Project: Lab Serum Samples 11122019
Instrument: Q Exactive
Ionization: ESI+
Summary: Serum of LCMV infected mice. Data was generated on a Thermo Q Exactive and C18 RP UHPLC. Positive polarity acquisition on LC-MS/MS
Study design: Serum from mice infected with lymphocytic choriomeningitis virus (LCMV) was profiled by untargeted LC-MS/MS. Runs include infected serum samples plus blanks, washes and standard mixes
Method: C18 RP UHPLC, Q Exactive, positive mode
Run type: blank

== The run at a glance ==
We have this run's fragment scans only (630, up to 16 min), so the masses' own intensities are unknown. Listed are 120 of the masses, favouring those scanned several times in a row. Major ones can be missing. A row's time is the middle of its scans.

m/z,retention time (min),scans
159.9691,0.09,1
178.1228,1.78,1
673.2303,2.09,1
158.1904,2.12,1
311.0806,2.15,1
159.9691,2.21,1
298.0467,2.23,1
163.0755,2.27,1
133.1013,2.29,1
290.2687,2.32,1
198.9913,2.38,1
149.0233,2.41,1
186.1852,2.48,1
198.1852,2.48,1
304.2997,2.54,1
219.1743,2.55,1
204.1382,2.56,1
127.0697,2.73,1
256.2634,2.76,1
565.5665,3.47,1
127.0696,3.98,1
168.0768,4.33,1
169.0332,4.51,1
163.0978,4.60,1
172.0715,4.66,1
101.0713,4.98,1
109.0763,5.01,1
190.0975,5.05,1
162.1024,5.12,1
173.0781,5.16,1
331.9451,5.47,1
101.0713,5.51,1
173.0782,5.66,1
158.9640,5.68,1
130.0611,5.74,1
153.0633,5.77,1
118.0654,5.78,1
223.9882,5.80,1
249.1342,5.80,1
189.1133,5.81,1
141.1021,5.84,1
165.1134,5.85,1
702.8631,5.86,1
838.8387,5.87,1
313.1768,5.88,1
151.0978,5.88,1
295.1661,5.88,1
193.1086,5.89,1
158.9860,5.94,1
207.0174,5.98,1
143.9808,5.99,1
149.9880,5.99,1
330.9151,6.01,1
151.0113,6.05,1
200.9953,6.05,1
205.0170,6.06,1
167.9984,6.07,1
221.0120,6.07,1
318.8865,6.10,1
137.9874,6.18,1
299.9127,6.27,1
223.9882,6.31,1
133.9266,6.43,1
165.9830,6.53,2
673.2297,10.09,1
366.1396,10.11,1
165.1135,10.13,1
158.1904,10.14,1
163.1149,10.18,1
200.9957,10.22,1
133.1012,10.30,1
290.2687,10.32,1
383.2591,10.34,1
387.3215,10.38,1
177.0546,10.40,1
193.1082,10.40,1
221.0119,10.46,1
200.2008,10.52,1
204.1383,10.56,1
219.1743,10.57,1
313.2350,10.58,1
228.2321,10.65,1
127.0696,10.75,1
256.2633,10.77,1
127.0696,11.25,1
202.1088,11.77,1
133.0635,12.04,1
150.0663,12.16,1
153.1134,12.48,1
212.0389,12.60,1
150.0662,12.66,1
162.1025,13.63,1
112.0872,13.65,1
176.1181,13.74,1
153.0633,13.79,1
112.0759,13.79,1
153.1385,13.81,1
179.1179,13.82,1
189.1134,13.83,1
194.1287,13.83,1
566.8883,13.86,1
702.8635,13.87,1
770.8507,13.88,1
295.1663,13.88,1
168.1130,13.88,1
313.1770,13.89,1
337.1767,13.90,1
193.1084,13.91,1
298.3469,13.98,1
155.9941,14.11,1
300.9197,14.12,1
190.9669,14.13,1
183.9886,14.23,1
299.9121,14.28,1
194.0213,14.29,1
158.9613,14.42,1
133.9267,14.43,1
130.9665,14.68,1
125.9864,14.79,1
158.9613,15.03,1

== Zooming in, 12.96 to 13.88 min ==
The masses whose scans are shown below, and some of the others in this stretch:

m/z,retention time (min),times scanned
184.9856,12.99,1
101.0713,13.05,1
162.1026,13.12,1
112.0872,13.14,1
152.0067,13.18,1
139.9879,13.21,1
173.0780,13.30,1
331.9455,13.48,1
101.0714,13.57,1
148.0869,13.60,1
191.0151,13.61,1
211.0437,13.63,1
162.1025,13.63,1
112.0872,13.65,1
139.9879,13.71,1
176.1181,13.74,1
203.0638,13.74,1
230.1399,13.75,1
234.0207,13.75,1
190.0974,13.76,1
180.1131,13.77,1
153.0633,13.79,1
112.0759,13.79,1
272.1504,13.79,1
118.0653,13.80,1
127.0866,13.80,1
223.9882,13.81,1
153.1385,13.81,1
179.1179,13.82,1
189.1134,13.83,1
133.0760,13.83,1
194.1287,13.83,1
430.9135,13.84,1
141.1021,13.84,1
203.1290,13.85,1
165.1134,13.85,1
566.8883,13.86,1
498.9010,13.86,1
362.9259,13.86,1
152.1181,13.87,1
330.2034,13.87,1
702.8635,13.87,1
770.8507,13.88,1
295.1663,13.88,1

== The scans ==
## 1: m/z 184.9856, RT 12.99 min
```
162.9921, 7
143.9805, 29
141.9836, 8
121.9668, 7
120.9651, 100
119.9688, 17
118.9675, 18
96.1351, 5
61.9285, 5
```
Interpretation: Reads as inorganic or metal-containing ion. Confidence 0.80.

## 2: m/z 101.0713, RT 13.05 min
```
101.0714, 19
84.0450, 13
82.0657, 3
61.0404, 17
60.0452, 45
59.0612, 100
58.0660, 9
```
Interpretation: Ion formula probably C4H9N2O+. Confidence 0.88.
Fragment ions: 58.0660 C3H8N+ loss of HNCO; 59.0612 C2H7N2+ loss of C2H2O; 60.0452 C2H6NO+ loss of C2H3N; 84.0450 C4H6NO+ loss of NH3; 101.0714 C4H9N2O+ (precursor)

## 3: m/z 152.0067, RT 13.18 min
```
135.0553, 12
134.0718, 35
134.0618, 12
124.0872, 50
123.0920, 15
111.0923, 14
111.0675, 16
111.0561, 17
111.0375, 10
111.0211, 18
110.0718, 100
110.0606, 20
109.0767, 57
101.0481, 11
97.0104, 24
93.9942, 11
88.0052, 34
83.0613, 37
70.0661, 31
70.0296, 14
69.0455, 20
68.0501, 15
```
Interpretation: No formula scored well. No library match.

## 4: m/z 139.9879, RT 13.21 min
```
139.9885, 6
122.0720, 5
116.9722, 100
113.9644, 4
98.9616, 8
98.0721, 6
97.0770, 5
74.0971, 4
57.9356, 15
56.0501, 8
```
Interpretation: Probably not a sample metabolite as such: nickel adduct ion, NiC4H6N2+. Confidence 0.60.

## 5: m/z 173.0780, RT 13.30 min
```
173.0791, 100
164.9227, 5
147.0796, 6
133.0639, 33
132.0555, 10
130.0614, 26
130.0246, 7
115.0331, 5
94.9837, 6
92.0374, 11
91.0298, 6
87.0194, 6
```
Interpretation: No formula scored well. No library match.

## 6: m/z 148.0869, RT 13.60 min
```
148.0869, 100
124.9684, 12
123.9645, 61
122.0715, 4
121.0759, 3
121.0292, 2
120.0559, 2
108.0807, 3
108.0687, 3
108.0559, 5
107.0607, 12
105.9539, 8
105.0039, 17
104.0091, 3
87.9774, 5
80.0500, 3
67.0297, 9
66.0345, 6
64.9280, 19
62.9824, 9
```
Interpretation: Ion formula probably C8H10N3+.

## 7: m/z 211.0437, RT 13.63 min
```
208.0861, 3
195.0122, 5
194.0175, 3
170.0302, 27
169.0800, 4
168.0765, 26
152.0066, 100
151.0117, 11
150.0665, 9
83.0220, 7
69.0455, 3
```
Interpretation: Formula candidates: C5H8N4NaO4+, score 0.19. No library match.

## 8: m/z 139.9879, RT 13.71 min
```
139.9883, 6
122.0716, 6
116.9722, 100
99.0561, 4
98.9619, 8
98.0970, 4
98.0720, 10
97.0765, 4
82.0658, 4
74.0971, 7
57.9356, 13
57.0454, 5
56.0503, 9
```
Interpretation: Probably not a sample metabolite as such: nickel adduct ion, NiC4H6N2+. Confidence 0.60.

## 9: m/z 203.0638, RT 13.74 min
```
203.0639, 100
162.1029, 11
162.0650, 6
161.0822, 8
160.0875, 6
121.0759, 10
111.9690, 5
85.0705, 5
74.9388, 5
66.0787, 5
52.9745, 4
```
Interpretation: Ion formula probably C11H11N2S+.

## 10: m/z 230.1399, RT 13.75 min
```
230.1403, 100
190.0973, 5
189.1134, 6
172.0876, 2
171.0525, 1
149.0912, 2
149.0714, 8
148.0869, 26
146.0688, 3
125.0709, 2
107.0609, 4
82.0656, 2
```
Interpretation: Ion formula probably C12H16N5+. Confidence 0.66.
Fragment ions: 82.0656 C5H8N+ loss of C7H8N4; 107.0609 C6H7N2+ loss of C6H9N3; 148.0869 C8H10N3+ loss of C4H6N2; 172.0876 C10H10N3+ loss of C2H6N2; 189.1134 C10H13N4+ loss of C2H3N; 230.1403 C12H16N5+ (precursor)
Possible structures for C12H15N5 [M+H]+ (probability): Cc1cc(Nc2cc(C)nc(C)n2)nc(C)n1, p=32%; none of these, p=68%

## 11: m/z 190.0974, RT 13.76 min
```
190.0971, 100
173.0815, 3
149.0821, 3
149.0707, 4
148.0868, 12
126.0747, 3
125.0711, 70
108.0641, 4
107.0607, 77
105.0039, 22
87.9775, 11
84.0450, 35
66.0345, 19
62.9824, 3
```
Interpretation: Likely formula C10H11N3O ([M+H]+, ion C10H12N3O+). Confidence 0.90.
Fragment ions: 66.0345 C4H4N+ loss of C6H8N2O; 84.0450 C4H6NO+ loss of C6H6N2; 107.0607 C6H7N2+ loss of C4H5NO; 125.0711 C6H9N2O+ loss of C4H3N; 148.0868 C8H10N3+ loss of C2H2O; 149.0707 C8H9N2O+ loss of C2H3N; 190.0971 C10H12N3O+ (precursor)
Possible structures for C10H11N3O [M+H]+ (probability): Cc1cc(C)n2c(=O)cc(C)nc2n1 (in silico), p=16%; none of these, p=84%

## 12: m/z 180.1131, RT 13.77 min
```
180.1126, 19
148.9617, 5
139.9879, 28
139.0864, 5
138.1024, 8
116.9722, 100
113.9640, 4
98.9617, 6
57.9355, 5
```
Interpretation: Composition C9H14N3O+; not identified further. Another ion of the same compound would help confirm this. Much of the strong signal is not assigned to this ion.

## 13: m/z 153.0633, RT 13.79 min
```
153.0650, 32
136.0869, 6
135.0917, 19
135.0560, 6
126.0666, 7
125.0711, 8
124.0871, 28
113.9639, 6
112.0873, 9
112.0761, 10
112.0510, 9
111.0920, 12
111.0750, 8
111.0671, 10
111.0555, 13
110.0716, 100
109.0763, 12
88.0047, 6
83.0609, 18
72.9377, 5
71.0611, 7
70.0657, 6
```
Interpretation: Low-mass fragments fit 112.0510 C4H6N3O+, 111.0671 C4H7N4+, 111.0555 C5H7N2O+, 83.0609 C4H7N2+, 70.0657 C4H8N+. No formula scored well. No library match.

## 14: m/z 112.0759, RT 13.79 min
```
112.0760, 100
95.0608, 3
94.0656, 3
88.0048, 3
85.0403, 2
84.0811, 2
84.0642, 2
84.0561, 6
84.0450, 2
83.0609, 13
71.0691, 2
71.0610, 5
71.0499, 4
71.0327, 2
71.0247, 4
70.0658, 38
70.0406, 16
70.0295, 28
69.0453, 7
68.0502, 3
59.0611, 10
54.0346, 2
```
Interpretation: Likely formula C6H9NO ([M+H]+, ion C6H10NO+). Confidence 0.79.
Fragment ions: 54.0346 C3H4N+ loss of C3H6O; 68.0502 C4H6N+ loss of C2H4O; 70.0295 C3H4NO+ loss of C3H6; 70.0658 C4H8N+ loss of C2H2O; 71.0499 C4H7O+ loss of C2H3N; 84.0450 C4H6NO+ loss of C2H4; 84.0811 C5H10N+ loss of CO; 94.0656 C6H8N+ loss of H2O; 112.0760 C6H10NO+ (precursor)

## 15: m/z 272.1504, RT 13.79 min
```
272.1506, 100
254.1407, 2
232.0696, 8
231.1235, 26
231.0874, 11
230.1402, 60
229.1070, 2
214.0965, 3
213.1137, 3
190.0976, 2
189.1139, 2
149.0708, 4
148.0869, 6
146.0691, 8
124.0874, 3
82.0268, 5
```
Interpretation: Composition C14H18N5O+; not identified further. Another ion of the same compound would help confirm this. Confidence 0.98.
Fragment ions: 124.0874 C6H10N3+ loss of C8H8N2O; 148.0869 C8H10N3+ loss of C6H8N2O; 149.0708 C8H9N2O+ loss of C6H9N3; 190.0976 C10H12N3O+ loss of C4H6N2; 213.1137 C12H13N4+ loss of C2H5NO; 230.1402 C12H16N5+ loss of C2H2O; 272.1506 C14H18N5O+ (precursor)

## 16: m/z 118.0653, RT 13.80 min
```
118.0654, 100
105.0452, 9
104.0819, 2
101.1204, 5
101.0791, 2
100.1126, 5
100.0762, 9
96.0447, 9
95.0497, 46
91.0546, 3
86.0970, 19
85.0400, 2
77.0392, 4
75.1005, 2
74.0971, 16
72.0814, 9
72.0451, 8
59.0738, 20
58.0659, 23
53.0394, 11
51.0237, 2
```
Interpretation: Composition C8H8N+; not identified further.

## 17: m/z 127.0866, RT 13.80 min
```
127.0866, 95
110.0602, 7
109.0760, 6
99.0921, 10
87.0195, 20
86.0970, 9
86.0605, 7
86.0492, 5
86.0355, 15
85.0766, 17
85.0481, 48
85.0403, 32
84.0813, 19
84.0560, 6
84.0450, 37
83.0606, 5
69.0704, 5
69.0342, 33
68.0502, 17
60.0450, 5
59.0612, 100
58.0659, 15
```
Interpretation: Likely formula C6H10N2O ([M+H]+, ion C6H11N2O+). Confidence 0.91.
Fragment ions: 58.0659 C3H8N+ loss of C3H3NO; 59.0612 C2H7N2+ loss of C4H4O; 60.0450 C2H6NO+ loss of C4H5N; 68.0502 C4H6N+ loss of C2H5NO; 69.0342 C4H5O+ loss of C2H6N2; 69.0704 C5H9+ loss of CH2N2O; 83.0606 C4H7N2+ loss of C2H4O; 84.0450 C4H6NO+ loss of C2H5N; 84.0813 C5H10N+ loss of HNCO; 85.0403 C3H5N2O+ loss of C3H6; 85.0766 C4H9N2+ loss of C2H2O; 86.0605 C4H8NO+ loss of C2H3N; 99.0921 C5H11N2+ loss of CO; 109.0760 C6H9N2+ loss of H2O; 110.0602 C6H8NO+ loss of NH3; 127.0866 C6H11N2O+ (precursor)
Possible structures for C6H10N2O [M+H]+ (probability): 2,4-dimethyl-4,5-dihydro-1H-pyrimidin-6-one, CC1=NC(C)CC(=O)N1, p=35%; none of these, p=65%

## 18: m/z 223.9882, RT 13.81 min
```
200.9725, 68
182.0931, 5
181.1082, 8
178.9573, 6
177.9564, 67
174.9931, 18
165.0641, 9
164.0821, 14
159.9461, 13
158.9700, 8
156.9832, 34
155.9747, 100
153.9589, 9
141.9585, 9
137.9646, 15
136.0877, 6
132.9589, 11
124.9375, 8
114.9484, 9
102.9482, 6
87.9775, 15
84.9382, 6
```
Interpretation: Reads as inorganic or metal-containing ion. Confidence 0.80.

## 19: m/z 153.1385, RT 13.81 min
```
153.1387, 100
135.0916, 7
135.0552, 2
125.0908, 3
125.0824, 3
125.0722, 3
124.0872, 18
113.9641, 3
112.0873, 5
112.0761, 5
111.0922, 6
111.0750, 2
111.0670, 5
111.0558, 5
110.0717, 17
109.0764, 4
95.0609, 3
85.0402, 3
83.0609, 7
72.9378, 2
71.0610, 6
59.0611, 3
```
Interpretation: Composition C9H17N2+; not identified further. A better scan would help confirm this.

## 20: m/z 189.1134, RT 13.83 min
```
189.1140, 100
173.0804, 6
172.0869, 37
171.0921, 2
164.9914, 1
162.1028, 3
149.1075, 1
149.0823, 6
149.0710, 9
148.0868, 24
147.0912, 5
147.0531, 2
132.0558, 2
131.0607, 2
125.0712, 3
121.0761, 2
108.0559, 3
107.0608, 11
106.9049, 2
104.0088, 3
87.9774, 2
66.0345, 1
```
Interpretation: Composition C10H13N4+; not identified further. Confidence 1.00.
Fragment ions: 107.0608 C6H7N2+ loss of C4H6N2; 108.0559 C5H6N3+ loss of C5H7N; 121.0761 C7H9N2+ loss of C3H4N2; 131.0607 C8H7N2+ loss of C2H6N2; 132.0558 C7H6N3+ loss of C3H7N; 147.0912 C9H11N2+ loss of CH2N2; 148.0868 C8H10N3+ loss of C2H3N; 149.0823 C7H9N4+ loss of C3H4; 162.1028 C9H12N3+ loss of HCN; 172.0869 C10H10N3+ loss of NH3; 189.1140 C10H13N4+ (precursor)

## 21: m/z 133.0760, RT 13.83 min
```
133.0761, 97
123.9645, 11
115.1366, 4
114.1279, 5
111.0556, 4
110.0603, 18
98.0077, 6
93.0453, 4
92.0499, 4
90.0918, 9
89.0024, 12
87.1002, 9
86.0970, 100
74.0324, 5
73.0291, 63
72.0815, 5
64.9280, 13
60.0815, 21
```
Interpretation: Ion formula probably C8H9N2+. Another ion of the same compound would help confirm this. Much of the strong signal is not assigned to this ion.

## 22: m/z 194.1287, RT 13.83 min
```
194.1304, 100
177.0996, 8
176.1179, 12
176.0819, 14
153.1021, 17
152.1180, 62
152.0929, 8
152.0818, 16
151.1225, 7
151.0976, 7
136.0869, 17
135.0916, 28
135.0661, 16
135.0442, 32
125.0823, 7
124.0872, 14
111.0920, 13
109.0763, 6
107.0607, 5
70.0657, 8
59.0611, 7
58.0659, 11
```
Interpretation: Likely formula C10H15N3O ([M+H]+, ion C10H16N3O+). Confidence 0.81.
Fragment ions: 58.0659 C3H8N+ loss of C7H8N2O; 59.0611 C2H7N2+ loss of C8H9NO; 70.0657 C4H8N+ loss of C6H8N2O; 107.0607 C6H7N2+ loss of C4H9NO; 109.0763 C6H9N2+ loss of C4H7NO; 111.0920 C6H11N2+ loss of C4H5NO; 124.0872 C6H10N3+ loss of C4H6O; 135.0916 C8H11N2+ loss of C2H5NO; 136.0869 C7H10N3+ loss of C3H6O; 151.1225 C9H15N2+ loss of HNCO; 152.0818 C7H10N3O+ loss of C3H6; 152.1180 C8H14N3+ loss of C2H2O; 153.1021 C8H13N2O+ loss of C2H3N; 176.1179 C10H14N3+ loss of H2O; 194.1304 C10H16N3O+ (precursor)

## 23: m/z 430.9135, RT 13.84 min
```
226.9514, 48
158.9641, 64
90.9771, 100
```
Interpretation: Reads as salt cluster ion. Confidence 0.84.

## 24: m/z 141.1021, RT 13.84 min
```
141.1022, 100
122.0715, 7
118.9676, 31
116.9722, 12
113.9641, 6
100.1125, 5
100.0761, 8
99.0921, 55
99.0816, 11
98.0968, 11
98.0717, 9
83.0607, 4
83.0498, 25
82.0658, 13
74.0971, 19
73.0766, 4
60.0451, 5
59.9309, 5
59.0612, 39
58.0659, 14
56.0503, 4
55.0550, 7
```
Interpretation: Likely formula C7H12N2O ([M+H]+, ion C7H13N2O+). Confidence 0.89.
Fragment ions: 55.0550 C4H7+ loss of C3H6N2O; 56.0503 C3H6N+ loss of C4H7NO; 58.0659 C3H8N+ loss of C4H5NO; 59.0612 C2H7N2+ loss of C5H6O; 60.0451 C2H6NO+ loss of C5H7N; 73.0766 C3H9N2+ loss of C4H4O; 74.0971 C4H12N+ loss of C3HNO; 82.0658 C5H8N+ loss of C2H5NO; 83.0498 C5H7O+ loss of C2H6N2; 83.0607 C4H7N2+ loss of C3H6O; 98.0968 C6H12N+ loss of HNCO; 99.0816 C6H11O+ loss of CH2N2; 99.0921 C5H11N2+ loss of C2H2O; 100.0761 C5H10NO+ loss of C2H3N; 141.1022 C7H13N2O+ (precursor)

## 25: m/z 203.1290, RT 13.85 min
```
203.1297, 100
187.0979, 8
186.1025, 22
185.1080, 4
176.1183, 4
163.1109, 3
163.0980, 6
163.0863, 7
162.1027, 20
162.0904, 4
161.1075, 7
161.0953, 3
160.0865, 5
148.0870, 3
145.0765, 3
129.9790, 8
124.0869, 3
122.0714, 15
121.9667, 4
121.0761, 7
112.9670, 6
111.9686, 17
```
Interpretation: Ion formula probably C11H15N4+. A better scan would help confirm this. Confidence 0.71.
Fragment ions: 121.0761 C7H9N2+ loss of C4H6N2; 122.0714 C6H8N3+ loss of C5H7N; 124.0869 C6H10N3+ loss of C5H5N; 145.0765 C9H9N2+ loss of C2H6N2; 148.0870 C8H10N3+ loss of C3H5N; 160.0865 C9H10N3+ loss of C2H5N; 161.0953 C9H11N3+•; 161.1075 C10H13N2+ loss of CH2N2; 162.0904 C8H10N4+•; 162.1027 C9H12N3+ loss of C2H3N; 163.0980 C8H11N4+ loss of C3H4; 163.1109 C9H13N3+•; 176.1183 C10H14N3+ loss of HCN; 186.1025 C11H12N3+ loss of NH3; 187.0979 C10H11N4+ loss of CH4; 203.1297 C11H15N4+ (precursor)

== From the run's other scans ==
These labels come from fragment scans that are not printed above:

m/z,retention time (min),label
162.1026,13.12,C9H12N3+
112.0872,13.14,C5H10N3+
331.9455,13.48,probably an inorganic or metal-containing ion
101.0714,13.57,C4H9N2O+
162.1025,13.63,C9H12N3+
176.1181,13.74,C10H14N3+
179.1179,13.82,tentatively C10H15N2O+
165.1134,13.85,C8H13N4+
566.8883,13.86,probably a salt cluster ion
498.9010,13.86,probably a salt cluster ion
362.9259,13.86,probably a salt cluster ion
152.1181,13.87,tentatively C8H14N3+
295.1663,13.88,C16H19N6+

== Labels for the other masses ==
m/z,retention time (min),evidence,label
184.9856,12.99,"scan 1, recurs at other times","probably an inorganic or metal-containing ion (perhaps background, or a peak's tail)"
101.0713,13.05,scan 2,tentatively C4H9N2O+
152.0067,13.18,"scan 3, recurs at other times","no label (perhaps background, or a peak's tail)"
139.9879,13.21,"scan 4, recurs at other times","probably a nickel adduct ion (perhaps background, or a peak's tail)"
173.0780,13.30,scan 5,no label
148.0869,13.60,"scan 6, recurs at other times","tentatively C8H10N3+ (perhaps background, or a peak's tail)"
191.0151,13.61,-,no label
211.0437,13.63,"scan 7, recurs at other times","no label (perhaps background, or a peak's tail)"
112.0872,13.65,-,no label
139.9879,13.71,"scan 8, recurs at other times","probably a nickel adduct ion (perhaps background, or a peak's tail)"
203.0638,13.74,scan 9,tentatively C11H11N2S+
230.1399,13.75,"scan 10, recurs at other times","tentatively C12H16N5+ (perhaps background, or a peak's tail)"
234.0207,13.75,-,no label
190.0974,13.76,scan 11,probably C10H11N3O [M+H]+
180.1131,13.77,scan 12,probably C9H14N3O+ (the spectrum may be mixed)
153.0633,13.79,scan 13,no label
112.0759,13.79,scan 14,probably C6H9NO [M+H]+
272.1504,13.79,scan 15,probably C14H18N5O+
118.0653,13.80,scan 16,probably C8H8N+
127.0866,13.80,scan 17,probably C6H10N2O [M+H]+
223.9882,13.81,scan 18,probably an inorganic or metal-containing ion
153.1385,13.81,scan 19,probably C9H17N2+
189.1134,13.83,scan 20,C10H13N4+
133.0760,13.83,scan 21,tentatively C8H9N2+ (the spectrum may be mixed)
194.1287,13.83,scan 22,probably C10H15N3O [M+H]+
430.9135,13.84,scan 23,probably a salt cluster ion
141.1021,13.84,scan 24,probably C7H12N2O [M+H]+
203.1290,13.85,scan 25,tentatively C11H15N4+
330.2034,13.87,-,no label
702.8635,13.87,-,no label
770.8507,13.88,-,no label